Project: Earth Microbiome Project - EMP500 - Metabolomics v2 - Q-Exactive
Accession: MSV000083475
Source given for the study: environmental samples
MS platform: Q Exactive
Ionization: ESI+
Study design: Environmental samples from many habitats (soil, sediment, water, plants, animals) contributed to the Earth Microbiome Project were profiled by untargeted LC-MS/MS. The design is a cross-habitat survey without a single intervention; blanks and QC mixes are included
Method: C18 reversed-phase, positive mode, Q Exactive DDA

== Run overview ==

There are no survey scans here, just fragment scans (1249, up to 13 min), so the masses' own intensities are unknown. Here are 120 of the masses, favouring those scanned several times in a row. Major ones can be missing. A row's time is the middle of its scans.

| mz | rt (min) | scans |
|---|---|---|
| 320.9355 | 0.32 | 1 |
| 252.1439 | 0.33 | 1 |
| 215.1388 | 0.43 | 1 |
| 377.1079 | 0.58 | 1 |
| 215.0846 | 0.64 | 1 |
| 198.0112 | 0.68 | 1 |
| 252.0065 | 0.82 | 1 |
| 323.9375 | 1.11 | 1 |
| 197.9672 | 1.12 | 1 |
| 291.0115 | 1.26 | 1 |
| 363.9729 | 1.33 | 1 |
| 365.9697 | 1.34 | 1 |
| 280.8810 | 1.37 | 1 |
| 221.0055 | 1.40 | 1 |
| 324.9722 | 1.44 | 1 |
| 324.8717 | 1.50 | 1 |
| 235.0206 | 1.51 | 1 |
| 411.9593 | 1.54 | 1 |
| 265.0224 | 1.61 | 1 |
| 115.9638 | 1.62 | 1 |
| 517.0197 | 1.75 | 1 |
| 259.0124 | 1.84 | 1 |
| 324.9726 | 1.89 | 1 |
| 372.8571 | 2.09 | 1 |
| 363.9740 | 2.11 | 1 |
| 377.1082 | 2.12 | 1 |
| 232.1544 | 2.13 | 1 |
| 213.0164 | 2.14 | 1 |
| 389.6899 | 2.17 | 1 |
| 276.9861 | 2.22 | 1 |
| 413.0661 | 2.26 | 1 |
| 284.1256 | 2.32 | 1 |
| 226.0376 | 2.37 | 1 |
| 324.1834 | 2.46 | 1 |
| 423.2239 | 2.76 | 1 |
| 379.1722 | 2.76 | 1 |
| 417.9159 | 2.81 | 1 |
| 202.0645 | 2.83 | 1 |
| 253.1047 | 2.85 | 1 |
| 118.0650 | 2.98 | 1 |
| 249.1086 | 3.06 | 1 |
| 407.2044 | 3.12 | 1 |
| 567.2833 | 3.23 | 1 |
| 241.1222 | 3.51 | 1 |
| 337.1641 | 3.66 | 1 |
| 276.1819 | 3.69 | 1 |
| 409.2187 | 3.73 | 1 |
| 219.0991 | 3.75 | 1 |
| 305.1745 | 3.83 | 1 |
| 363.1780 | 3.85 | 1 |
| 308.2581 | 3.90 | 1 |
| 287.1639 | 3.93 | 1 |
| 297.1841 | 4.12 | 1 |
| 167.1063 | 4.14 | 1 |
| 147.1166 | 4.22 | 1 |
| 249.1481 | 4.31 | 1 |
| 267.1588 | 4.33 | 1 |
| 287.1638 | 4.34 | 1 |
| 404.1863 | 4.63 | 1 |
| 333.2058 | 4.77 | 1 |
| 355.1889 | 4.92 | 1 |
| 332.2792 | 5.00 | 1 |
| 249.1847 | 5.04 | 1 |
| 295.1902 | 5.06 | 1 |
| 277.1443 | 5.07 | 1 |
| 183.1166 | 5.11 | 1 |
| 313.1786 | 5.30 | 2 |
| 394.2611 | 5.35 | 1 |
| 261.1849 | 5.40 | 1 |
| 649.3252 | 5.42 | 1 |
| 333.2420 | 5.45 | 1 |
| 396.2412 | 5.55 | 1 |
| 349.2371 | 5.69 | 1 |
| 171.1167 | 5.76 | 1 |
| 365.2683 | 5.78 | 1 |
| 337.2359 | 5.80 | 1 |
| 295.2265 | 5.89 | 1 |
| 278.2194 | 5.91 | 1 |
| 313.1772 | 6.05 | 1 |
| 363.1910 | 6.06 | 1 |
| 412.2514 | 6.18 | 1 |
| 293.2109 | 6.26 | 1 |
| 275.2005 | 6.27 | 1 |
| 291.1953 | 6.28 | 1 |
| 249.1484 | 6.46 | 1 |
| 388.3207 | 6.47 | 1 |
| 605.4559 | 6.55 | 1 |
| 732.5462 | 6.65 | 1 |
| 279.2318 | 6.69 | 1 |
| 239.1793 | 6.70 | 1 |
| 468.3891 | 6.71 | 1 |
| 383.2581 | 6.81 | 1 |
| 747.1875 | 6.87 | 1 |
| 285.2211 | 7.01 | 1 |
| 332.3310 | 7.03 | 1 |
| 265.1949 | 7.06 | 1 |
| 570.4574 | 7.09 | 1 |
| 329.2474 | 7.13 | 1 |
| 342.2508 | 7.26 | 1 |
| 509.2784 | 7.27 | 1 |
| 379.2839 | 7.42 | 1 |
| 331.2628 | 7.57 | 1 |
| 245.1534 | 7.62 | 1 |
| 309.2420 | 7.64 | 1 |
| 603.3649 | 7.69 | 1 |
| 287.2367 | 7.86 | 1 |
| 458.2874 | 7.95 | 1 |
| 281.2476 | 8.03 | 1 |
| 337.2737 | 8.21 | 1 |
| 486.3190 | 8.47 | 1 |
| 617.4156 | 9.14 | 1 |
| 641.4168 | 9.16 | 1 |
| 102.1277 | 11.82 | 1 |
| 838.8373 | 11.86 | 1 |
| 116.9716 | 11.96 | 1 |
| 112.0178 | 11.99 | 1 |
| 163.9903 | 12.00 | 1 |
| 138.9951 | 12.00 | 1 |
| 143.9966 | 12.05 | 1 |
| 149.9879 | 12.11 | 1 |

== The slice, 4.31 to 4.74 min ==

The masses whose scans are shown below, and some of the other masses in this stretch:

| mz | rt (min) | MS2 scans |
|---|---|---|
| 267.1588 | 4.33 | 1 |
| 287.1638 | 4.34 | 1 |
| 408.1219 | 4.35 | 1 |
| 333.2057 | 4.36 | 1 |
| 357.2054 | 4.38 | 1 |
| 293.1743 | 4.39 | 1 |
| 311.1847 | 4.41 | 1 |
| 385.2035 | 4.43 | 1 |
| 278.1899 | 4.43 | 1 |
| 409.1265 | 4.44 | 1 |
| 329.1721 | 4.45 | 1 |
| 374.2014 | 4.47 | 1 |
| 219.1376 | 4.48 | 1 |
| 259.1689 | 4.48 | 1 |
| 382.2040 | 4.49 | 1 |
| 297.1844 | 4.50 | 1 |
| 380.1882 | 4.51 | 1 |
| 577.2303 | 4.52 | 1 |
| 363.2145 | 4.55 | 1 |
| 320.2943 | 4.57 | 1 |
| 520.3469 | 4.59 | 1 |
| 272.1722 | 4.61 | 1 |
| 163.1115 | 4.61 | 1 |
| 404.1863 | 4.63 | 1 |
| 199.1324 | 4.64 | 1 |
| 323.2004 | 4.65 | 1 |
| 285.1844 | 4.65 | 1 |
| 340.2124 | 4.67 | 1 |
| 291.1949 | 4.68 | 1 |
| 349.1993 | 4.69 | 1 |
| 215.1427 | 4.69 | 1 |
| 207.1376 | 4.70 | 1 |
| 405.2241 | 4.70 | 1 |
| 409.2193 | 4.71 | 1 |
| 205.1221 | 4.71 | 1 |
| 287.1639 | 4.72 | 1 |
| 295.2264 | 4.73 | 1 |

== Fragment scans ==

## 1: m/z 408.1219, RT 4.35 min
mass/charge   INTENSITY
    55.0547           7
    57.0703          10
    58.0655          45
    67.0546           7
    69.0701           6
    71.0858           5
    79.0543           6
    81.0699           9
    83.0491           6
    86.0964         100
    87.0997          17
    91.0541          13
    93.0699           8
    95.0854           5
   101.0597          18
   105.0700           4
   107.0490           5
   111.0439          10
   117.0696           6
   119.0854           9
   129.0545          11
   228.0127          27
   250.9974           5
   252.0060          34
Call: Low-mass fragments fit 129.0545 C6H9O3+, 119.0854 C9H11+, 117.0696 C9H9+, 111.0439 C6H7O2+, 101.0597 C5H9O2+, 95.0854 C7H11+, 93.0699 C7H9+, 91.0541 C7H7+, 86.0964 C5H12N+, 83.0491 C5H7O+, 81.0699 C6H9+, 79.0543 C6H7+, 71.0858 C5H11+, 69.0701 C5H9+, 67.0546 C5H7+, 58.0655 C3H8N+, 57.0703 C4H9+. Formula: undetermined. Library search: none.

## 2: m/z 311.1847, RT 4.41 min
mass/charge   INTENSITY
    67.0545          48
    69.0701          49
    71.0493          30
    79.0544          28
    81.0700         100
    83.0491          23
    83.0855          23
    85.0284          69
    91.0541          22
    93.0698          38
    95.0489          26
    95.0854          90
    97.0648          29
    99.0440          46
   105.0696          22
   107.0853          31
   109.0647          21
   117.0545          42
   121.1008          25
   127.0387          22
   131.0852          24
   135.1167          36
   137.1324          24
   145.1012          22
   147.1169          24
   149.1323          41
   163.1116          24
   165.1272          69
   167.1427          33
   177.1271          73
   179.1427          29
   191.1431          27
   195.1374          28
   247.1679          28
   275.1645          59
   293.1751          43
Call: Best ion formula, uncertain: C17H27O5+. Estimated probability 0.62.
Peak formulas, by exact mass:
- 293.1751 C17H25O4+ (loss of H2O)
- 275.1645 C17H23O3+ (loss of 2 H2O)
- 195.1374 C12H19O2+
- 191.1431 C13H19O+
- 179.1427 C12H19O+
- 177.1271 C12H17O+
- 167.1427 C11H19O+
- 165.1272 C11H17O+
- 163.1116 C11H15O+
- 149.1323 C11H17+
- 147.1169 C11H15+
- 137.1324 C10H17+
- 135.1167 C10H15+
- 131.0852 C10H11+
- 127.0387 C6H7O3+
- 121.1008 C9H13+
- 117.0545 C5H9O3+
- 109.0647 C7H9O+
- 107.0853 C8H11+
- 105.0696 C8H9+
- 99.0440 C5H7O2+
- 97.0648 C6H9O+
- 95.0854 C7H11+
- 95.0489 C6H7O+
- 93.0698 C7H9+
- 91.0541 C7H7+
- 85.0284 C4H5O2+
- 83.0855 C6H11+
- 83.0491 C5H7O+
- 81.0700 C6H9+
- 79.0544 C6H7+
- 71.0493 C4H7O+
- 69.0701 C5H9+
- 67.0545 C5H7+

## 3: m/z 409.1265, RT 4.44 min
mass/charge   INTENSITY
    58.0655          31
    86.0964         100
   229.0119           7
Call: Low-mass fragments fit 86.0964 C5H12N+, 58.0655 C3H8N+. Formula candidates: C15H25N2O9S+ 0.15. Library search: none.

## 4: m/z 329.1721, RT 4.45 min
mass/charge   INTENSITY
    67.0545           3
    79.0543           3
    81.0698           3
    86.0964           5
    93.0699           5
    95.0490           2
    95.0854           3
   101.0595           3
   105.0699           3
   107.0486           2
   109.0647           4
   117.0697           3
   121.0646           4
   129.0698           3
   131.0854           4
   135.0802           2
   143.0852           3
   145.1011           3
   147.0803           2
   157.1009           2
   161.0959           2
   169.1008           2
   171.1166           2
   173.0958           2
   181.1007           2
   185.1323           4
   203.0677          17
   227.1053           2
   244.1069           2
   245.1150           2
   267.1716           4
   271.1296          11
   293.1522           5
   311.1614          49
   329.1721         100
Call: Ion C18H26NaO4+, likely [M+Na]+ of C18H26O4; structure open. Estimated probability 0.90.
Peak formulas, by exact mass:
- 329.1721 C18H26NaO4+ precursor
- 311.1614 C18H24NaO3+ (loss of H2O)
- 271.1296 C15H20NaO3+ (loss of C3H6O)
- 267.1716 C17H24NaO+ (loss of CH2O3)
- 245.1150 C13H18NaO3+ (loss of C5H8O)
- 203.0677 C10H12NaO3+
- 185.1323 C14H17+
- 173.0958 C12H13O+
- 171.1166 C13H15+
- 169.1008 C13H13+
- 161.0959 C11H13O+
- 157.1009 C12H13+
- 147.0803 C10H11O+
- 143.0852 C11H11+
- 135.0802 C9H11O+
- 131.0854 C10H11+
- 129.0698 C10H9+
- 121.0646 C8H9O+
- 117.0697 C9H9+
- 109.0647 C7H9O+
- 107.0486 C7H7O+
- 105.0699 C8H9+
- 101.0595 C5H9O2+
- 95.0854 C7H11+
- 95.0490 C6H7O+
- 93.0699 C7H9+
- 81.0698 C6H9+
- 79.0543 C6H7+
- 67.0545 C5H7+

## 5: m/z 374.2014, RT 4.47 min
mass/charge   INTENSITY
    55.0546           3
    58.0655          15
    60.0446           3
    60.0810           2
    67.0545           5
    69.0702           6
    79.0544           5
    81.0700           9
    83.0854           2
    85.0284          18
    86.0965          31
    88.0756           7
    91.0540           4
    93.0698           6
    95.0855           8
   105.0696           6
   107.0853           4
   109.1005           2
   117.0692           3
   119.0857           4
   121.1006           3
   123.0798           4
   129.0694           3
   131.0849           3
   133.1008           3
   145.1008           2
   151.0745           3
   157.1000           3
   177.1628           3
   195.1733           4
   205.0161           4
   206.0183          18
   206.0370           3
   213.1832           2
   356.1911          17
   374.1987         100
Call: Losses from the precursor: H2O to 356.1911. Low-mass fragments fit 133.1008 C10H13+, 129.0694 C10H9+, 121.1006 C9H13+, 119.0857 C9H11+, 107.0853 C8H11+, 105.0696 C8H9+, 95.0855 C7H11+, 93.0698 C7H9+, 91.0540 C7H7+, 88.0756 C4H10NO+, 86.0965 C5H12N+, 85.0284 C4H5O2+, 83.0854 C6H11+, 81.0700 C6H9+, 79.0544 C6H7+, 69.0702 C5H9+, 67.0545 C5H7+, 60.0810 C3H10N+, 60.0446 C2H6NO+, 58.0655 C3H8N+, 55.0546 C4H7+. Formula: undetermined. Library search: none.

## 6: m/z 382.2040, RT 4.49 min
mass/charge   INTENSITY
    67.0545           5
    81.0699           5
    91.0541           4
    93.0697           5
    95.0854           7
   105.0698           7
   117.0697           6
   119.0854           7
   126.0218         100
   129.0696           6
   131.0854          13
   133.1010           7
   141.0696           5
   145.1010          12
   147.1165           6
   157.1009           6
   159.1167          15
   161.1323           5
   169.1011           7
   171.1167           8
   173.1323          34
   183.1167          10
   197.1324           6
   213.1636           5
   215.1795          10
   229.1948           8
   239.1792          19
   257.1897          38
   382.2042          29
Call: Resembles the [M+H]+ spectrum of FA 20:5 amide of taurine (m/z 410.2360); the precursor differs by -C2H4. So [M+H]+ of C20H31NO4S. Likely change: C2H4 fewer (chain two carbons shorter). Treat the relationship as a lead only.
Peak formulas, by exact mass:
- 382.2042 C20H32NO4S+ precursor
- 257.1897 C18H25O+
- 239.1792 C18H23+
- 215.1795 C16H23+
- 213.1636 C16H21+
- 197.1324 C15H17+
- 183.1167 C14H15+
- 173.1323 C13H17+
- 171.1167 C13H15+
- 169.1011 C13H13+
- 161.1323 C12H17+
- 159.1167 C12H15+
- 157.1009 C12H13+
- 147.1165 C11H15+
- 141.0696 C11H9+
- 133.1010 C10H13+
- 131.0854 C10H11+
- 129.0696 C10H9+
- 126.0218 C2H8NO3S+
- 119.0854 C9H11+
- 117.0697 C9H9+
- 105.0698 C8H9+
- 95.0854 C7H11+
- 93.0697 C7H9+
- 91.0541 C7H7+
- 81.0699 C6H9+
- 67.0545 C5H7+

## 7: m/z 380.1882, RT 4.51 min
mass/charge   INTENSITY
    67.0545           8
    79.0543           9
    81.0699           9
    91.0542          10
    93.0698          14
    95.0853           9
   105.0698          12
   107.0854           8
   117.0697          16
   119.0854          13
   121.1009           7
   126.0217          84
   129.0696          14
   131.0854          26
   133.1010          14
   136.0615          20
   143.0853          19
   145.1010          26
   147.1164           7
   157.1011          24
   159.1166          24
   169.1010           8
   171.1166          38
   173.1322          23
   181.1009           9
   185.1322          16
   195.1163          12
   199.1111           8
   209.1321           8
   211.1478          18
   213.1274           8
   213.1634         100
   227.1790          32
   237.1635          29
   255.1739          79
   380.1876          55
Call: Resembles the [M+H]+ spectrum of FA 22:6 amide of taurine (m/z 436.2516); the precursor differs by -C4H8. That gives C20H29NO4S ([M+H]+). Treat the relationship as a lead only.
Peak formulas, by exact mass:
- 380.1876 C20H30NO4S+ precursor
- 255.1739 C18H23O+
- 237.1635 C18H21+
- 227.1790 C17H23+
- 213.1634 C16H21+
- 211.1478 C16H19+
- 209.1321 C16H17+
- 185.1322 C14H17+
- 181.1009 C14H13+
- 173.1322 C13H17+
- 171.1166 C13H15+
- 169.1010 C13H13+
- 159.1166 C12H15+
- 157.1011 C12H13+
- 147.1164 C11H15+
- 143.0853 C11H11+
- 133.1010 C10H13+
- 131.0854 C10H11+
- 129.0696 C10H9+
- 126.0217 C2H8NO3S+
- 121.1009 C9H13+
- 119.0854 C9H11+
- 117.0697 C9H9+
- 107.0854 C8H11+
- 105.0698 C8H9+
- 95.0853 C7H11+
- 93.0698 C7H9+
- 91.0542 C7H7+
- 79.0543 C6H7+

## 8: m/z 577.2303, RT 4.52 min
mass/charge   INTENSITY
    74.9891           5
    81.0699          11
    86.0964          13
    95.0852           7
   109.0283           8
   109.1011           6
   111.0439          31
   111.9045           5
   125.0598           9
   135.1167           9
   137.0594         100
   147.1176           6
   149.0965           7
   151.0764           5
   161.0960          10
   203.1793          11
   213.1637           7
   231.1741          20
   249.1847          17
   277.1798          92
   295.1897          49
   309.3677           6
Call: Low-mass fragments fit 135.1167 C10H15+, 125.0598 C7H9O2+, 111.0439 C6H7O2+, 109.1011 C8H13+, 109.0283 C6H5O2+, 95.0852 C7H11+, 86.0964 C5H12N+, 81.0699 C6H9+. Formula: undetermined. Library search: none.

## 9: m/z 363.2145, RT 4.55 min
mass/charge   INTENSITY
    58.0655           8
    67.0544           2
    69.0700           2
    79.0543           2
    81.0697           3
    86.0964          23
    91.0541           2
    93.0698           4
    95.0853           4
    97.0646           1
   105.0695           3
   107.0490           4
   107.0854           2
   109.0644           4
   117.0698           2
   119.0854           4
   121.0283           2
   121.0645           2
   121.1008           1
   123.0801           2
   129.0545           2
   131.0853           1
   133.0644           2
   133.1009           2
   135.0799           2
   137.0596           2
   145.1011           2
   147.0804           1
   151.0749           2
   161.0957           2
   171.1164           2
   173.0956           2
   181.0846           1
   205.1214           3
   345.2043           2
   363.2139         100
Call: Low-mass fragments fit 173.0956 C12H13O+, 171.1164 C13H15+, 161.0957 C11H13O+, 137.0596 C8H9O2+, 135.0799 C9H11O+, 133.1009 C10H13+, 133.0644 C9H9O+, 131.0853 C10H11+, 129.0545 C6H9O3+, 123.0801 C8H11O+, 121.1008 C9H13+, 121.0645 C8H9O+, 119.0854 C9H11+, 117.0698 C9H9+, 109.0644 C7H9O+, 107.0854 C8H11+, 107.0490 C7H7O+, 105.0695 C8H9+, 97.0646 C6H9O+, 95.0853 C7H11+, 93.0698 C7H9+, 91.0541 C7H7+, 86.0964 C5H12N+, 81.0697 C6H9+, 79.0543 C6H7+, 69.0700 C5H9+, 67.0544 C5H7+, 58.0655 C3H8N+. Formula: undetermined. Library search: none.

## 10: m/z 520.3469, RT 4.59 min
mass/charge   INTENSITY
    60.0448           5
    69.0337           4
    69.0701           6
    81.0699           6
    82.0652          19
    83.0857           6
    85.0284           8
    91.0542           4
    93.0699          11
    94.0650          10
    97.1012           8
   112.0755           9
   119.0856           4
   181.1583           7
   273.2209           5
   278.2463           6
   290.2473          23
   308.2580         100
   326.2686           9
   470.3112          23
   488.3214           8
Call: Ion C26H50NO9+, likely [M+H]+ of C26H49NO9; structure open. Estimated probability 0.76.
Peak formulas, by exact mass:
- 488.3214 C25H46NO8+ (loss of CH4O)
- 470.3112 C25H44NO7+
- 326.2686 C19H36NO3+
- 308.2580 C19H34NO2+
- 273.2209 C19H29O+
- 181.1583 C12H21O+
- 119.0856 C9H11+
- 112.0755 C6H10NO+
- 97.1012 C7H13+
- 94.0650 C6H8N+
- 93.0699 C7H9+
- 91.0542 C7H7+
- 85.0284 C4H5O2+
- 83.0857 C6H11+
- 82.0652 C5H8N+
- 81.0699 C6H9+
- 69.0701 C5H9+
- 69.0337 C4H5O+
- 60.0448 C2H6NO+

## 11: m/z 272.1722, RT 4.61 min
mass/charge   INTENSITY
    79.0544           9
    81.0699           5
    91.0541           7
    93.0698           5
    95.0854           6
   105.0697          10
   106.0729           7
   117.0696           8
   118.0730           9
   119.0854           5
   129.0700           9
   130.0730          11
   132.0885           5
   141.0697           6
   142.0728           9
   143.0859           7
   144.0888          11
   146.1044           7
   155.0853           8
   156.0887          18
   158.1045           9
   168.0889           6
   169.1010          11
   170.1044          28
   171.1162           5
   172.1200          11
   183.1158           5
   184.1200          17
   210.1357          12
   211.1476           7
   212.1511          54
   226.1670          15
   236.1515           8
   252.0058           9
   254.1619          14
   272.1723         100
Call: The ion is C18H23O2+. The selected precursor is its M+1 isotope peak.

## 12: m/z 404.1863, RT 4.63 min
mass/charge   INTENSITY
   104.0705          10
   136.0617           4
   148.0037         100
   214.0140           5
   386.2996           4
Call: Low-mass fragments fit 104.0705 C4H10NO2+. Formula candidates: C22H27FNO5+ 0.21. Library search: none.

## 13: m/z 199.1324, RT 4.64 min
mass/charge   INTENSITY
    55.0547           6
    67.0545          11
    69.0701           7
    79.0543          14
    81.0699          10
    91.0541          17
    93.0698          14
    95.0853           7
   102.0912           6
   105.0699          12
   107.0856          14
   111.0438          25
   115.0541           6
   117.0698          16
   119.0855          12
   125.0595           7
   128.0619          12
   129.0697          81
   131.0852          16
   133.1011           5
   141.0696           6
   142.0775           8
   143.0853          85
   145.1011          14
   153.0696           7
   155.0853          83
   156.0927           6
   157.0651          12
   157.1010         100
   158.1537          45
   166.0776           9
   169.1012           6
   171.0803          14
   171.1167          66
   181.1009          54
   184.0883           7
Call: The ion is C11H19O3+. This scan alone may not settle the call.

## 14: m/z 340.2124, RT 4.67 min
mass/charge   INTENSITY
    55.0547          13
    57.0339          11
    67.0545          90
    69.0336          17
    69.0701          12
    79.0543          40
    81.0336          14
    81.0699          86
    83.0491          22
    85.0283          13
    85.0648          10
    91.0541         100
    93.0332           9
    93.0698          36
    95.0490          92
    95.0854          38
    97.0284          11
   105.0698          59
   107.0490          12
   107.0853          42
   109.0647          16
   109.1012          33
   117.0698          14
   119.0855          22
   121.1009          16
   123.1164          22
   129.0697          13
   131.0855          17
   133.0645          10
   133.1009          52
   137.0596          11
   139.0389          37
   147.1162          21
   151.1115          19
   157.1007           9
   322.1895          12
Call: Ion C18H30NO5+, likely [M+NH4]+ of C18H26O5; structure open. Estimated probability 0.97.
Peak formulas, by exact mass:
- 157.1007 C12H13+
- 151.1115 C10H15O+
- 147.1162 C11H15+
- 139.0389 C7H7O3+
- 137.0596 C8H9O2+
- 133.1009 C10H13+
- 133.0645 C9H9O+
- 131.0855 C10H11+
- 129.0697 C10H9+
- 123.1164 C9H15+
- 121.1009 C9H13+
- 119.0855 C9H11+
- 117.0698 C9H9+
- 109.1012 C8H13+
- 109.0647 C7H9O+
- 107.0853 C8H11+
- 107.0490 C7H7O+
- 105.0698 C8H9+
- 97.0284 C5H5O2+
- 95.0854 C7H11+
- 95.0490 C6H7O+
- 93.0698 C7H9+
- 93.0332 C6H5O+
- 91.0541 C7H7+
- 85.0648 C5H9O+
- 85.0283 C4H5O2+
- 83.0491 C5H7O+
- 81.0699 C6H9+
- 81.0336 C5H5O+
- 79.0543 C6H7+
- 69.0701 C5H9+
- 69.0336 C4H5O+
- 67.0545 C5H7+
- 57.0339 C3H5O+
- 55.0547 C4H7+

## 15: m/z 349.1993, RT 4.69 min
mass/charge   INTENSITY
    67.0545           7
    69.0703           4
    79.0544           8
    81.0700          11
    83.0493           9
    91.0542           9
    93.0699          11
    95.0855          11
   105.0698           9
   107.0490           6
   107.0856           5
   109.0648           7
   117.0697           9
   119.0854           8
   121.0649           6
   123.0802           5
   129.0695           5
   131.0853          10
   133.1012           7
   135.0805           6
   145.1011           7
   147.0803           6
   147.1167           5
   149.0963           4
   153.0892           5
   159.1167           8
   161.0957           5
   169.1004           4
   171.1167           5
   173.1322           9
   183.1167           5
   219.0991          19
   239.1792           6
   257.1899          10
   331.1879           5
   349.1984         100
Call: Best ion formula, uncertain: C18H30NaO5+. Another ion of the same compound would help confirm this. Estimated probability 0.77.
Peak formulas, by exact mass:
- 349.1984 C18H30NaO5+ precursor
- 331.1879 C18H28NaO4+ (loss of H2O)
- 257.1899 C18H25O+
- 219.0991 C11H16NaO3+
- 183.1167 C14H15+
- 173.1322 C13H17+
- 171.1167 C13H15+
- 169.1004 C13H13+
- 161.0957 C11H13O+
- 159.1167 C12H15+
- 153.0892 C7H14NaO2+
- 149.0963 C10H13O+
- 147.1167 C11H15+
- 147.0803 C10H11O+
- 135.0805 C9H11O+
- 133.1012 C10H13+
- 131.0853 C10H11+
- 129.0695 C10H9+
- 123.0802 C8H11O+
- 121.0649 C8H9O+
- 119.0854 C9H11+
- 117.0697 C9H9+
- 109.0648 C7H9O+
- 107.0856 C8H11+
- 107.0490 C7H7O+
- 105.0698 C8H9+
- 95.0855 C7H11+
- 93.0699 C7H9+
- 91.0542 C7H7+
- 83.0493 C5H7O+
- 81.0700 C6H9+
- 79.0544 C6H7+
- 69.0703 C5H9+
- 67.0545 C5H7+

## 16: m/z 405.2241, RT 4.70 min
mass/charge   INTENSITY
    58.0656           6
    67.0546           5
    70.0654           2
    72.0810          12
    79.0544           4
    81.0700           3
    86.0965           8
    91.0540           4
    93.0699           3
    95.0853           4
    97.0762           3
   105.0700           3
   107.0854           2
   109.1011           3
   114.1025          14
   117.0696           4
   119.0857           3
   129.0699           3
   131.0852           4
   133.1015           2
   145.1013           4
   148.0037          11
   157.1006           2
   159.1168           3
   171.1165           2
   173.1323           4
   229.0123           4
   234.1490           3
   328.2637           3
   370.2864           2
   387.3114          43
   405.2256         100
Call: Low-mass fragments fit 173.1323 C13H17+, 159.1168 C12H15+, 157.1006 C12H13+, 133.1015 C10H13+, 131.0852 C10H11+, 129.0699 C10H9+, 119.0857 C9H11+, 117.0696 C9H9+, 114.1025 C5H12N3+, 109.1011 C8H13+, 107.0854 C8H11+, 105.0700 C8H9+, 97.0762 C5H9N2+, 95.0853 C7H11+, 93.0699 C7H9+, 91.0540 C7H7+, 86.0965 C5H12N+, 81.0700 C6H9+, 79.0544 C6H7+, 72.0810 C4H10N+, 70.0654 C4H8N+, 67.0546 C5H7+. Formula: undetermined. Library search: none.

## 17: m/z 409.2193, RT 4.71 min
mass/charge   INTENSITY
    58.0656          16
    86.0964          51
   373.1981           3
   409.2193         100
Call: Low-mass fragments fit 86.0964 C5H12N+, 58.0656 C3H8N+. Formula: undetermined. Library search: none.

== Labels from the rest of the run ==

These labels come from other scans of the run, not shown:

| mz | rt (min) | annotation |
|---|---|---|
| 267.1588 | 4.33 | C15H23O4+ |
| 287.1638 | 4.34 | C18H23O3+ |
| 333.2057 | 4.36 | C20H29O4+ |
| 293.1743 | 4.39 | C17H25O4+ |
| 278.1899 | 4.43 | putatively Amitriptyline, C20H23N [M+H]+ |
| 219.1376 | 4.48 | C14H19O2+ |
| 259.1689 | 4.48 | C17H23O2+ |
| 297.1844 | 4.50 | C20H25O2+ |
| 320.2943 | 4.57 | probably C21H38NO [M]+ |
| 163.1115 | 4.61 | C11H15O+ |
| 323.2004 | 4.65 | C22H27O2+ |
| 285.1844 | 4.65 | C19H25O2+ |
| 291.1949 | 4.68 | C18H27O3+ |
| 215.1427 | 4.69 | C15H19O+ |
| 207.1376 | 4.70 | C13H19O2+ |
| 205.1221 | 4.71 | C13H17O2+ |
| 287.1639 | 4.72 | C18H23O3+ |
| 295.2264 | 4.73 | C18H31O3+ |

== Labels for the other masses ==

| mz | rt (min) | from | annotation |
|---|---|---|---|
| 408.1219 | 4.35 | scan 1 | unknown |
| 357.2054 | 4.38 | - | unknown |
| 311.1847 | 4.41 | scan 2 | tentatively C17H27O5+ |
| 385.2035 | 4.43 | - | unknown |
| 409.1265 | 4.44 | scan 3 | unknown |
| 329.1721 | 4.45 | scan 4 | probably C18H26O4 [M+Na]+ |
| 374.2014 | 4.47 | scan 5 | unknown |
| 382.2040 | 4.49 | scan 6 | probably C20H31NO4S [M+H]+ |
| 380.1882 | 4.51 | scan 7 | probably C20H29NO4S [M+H]+ |
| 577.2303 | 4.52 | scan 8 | unknown |
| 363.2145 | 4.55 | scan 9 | unknown |
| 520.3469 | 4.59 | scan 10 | probably C26H49NO9 [M+H]+ |
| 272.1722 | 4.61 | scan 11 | perhaps an isotope peak of C18H23O2+ |
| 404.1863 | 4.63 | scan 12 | unknown |
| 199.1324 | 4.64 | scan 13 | probably C11H19O3+ |
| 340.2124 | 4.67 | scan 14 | probably C18H26O5 [M+NH4]+ |
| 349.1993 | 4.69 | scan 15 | tentatively C18H30NaO5+ |
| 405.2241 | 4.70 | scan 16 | unknown |
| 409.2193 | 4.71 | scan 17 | unknown |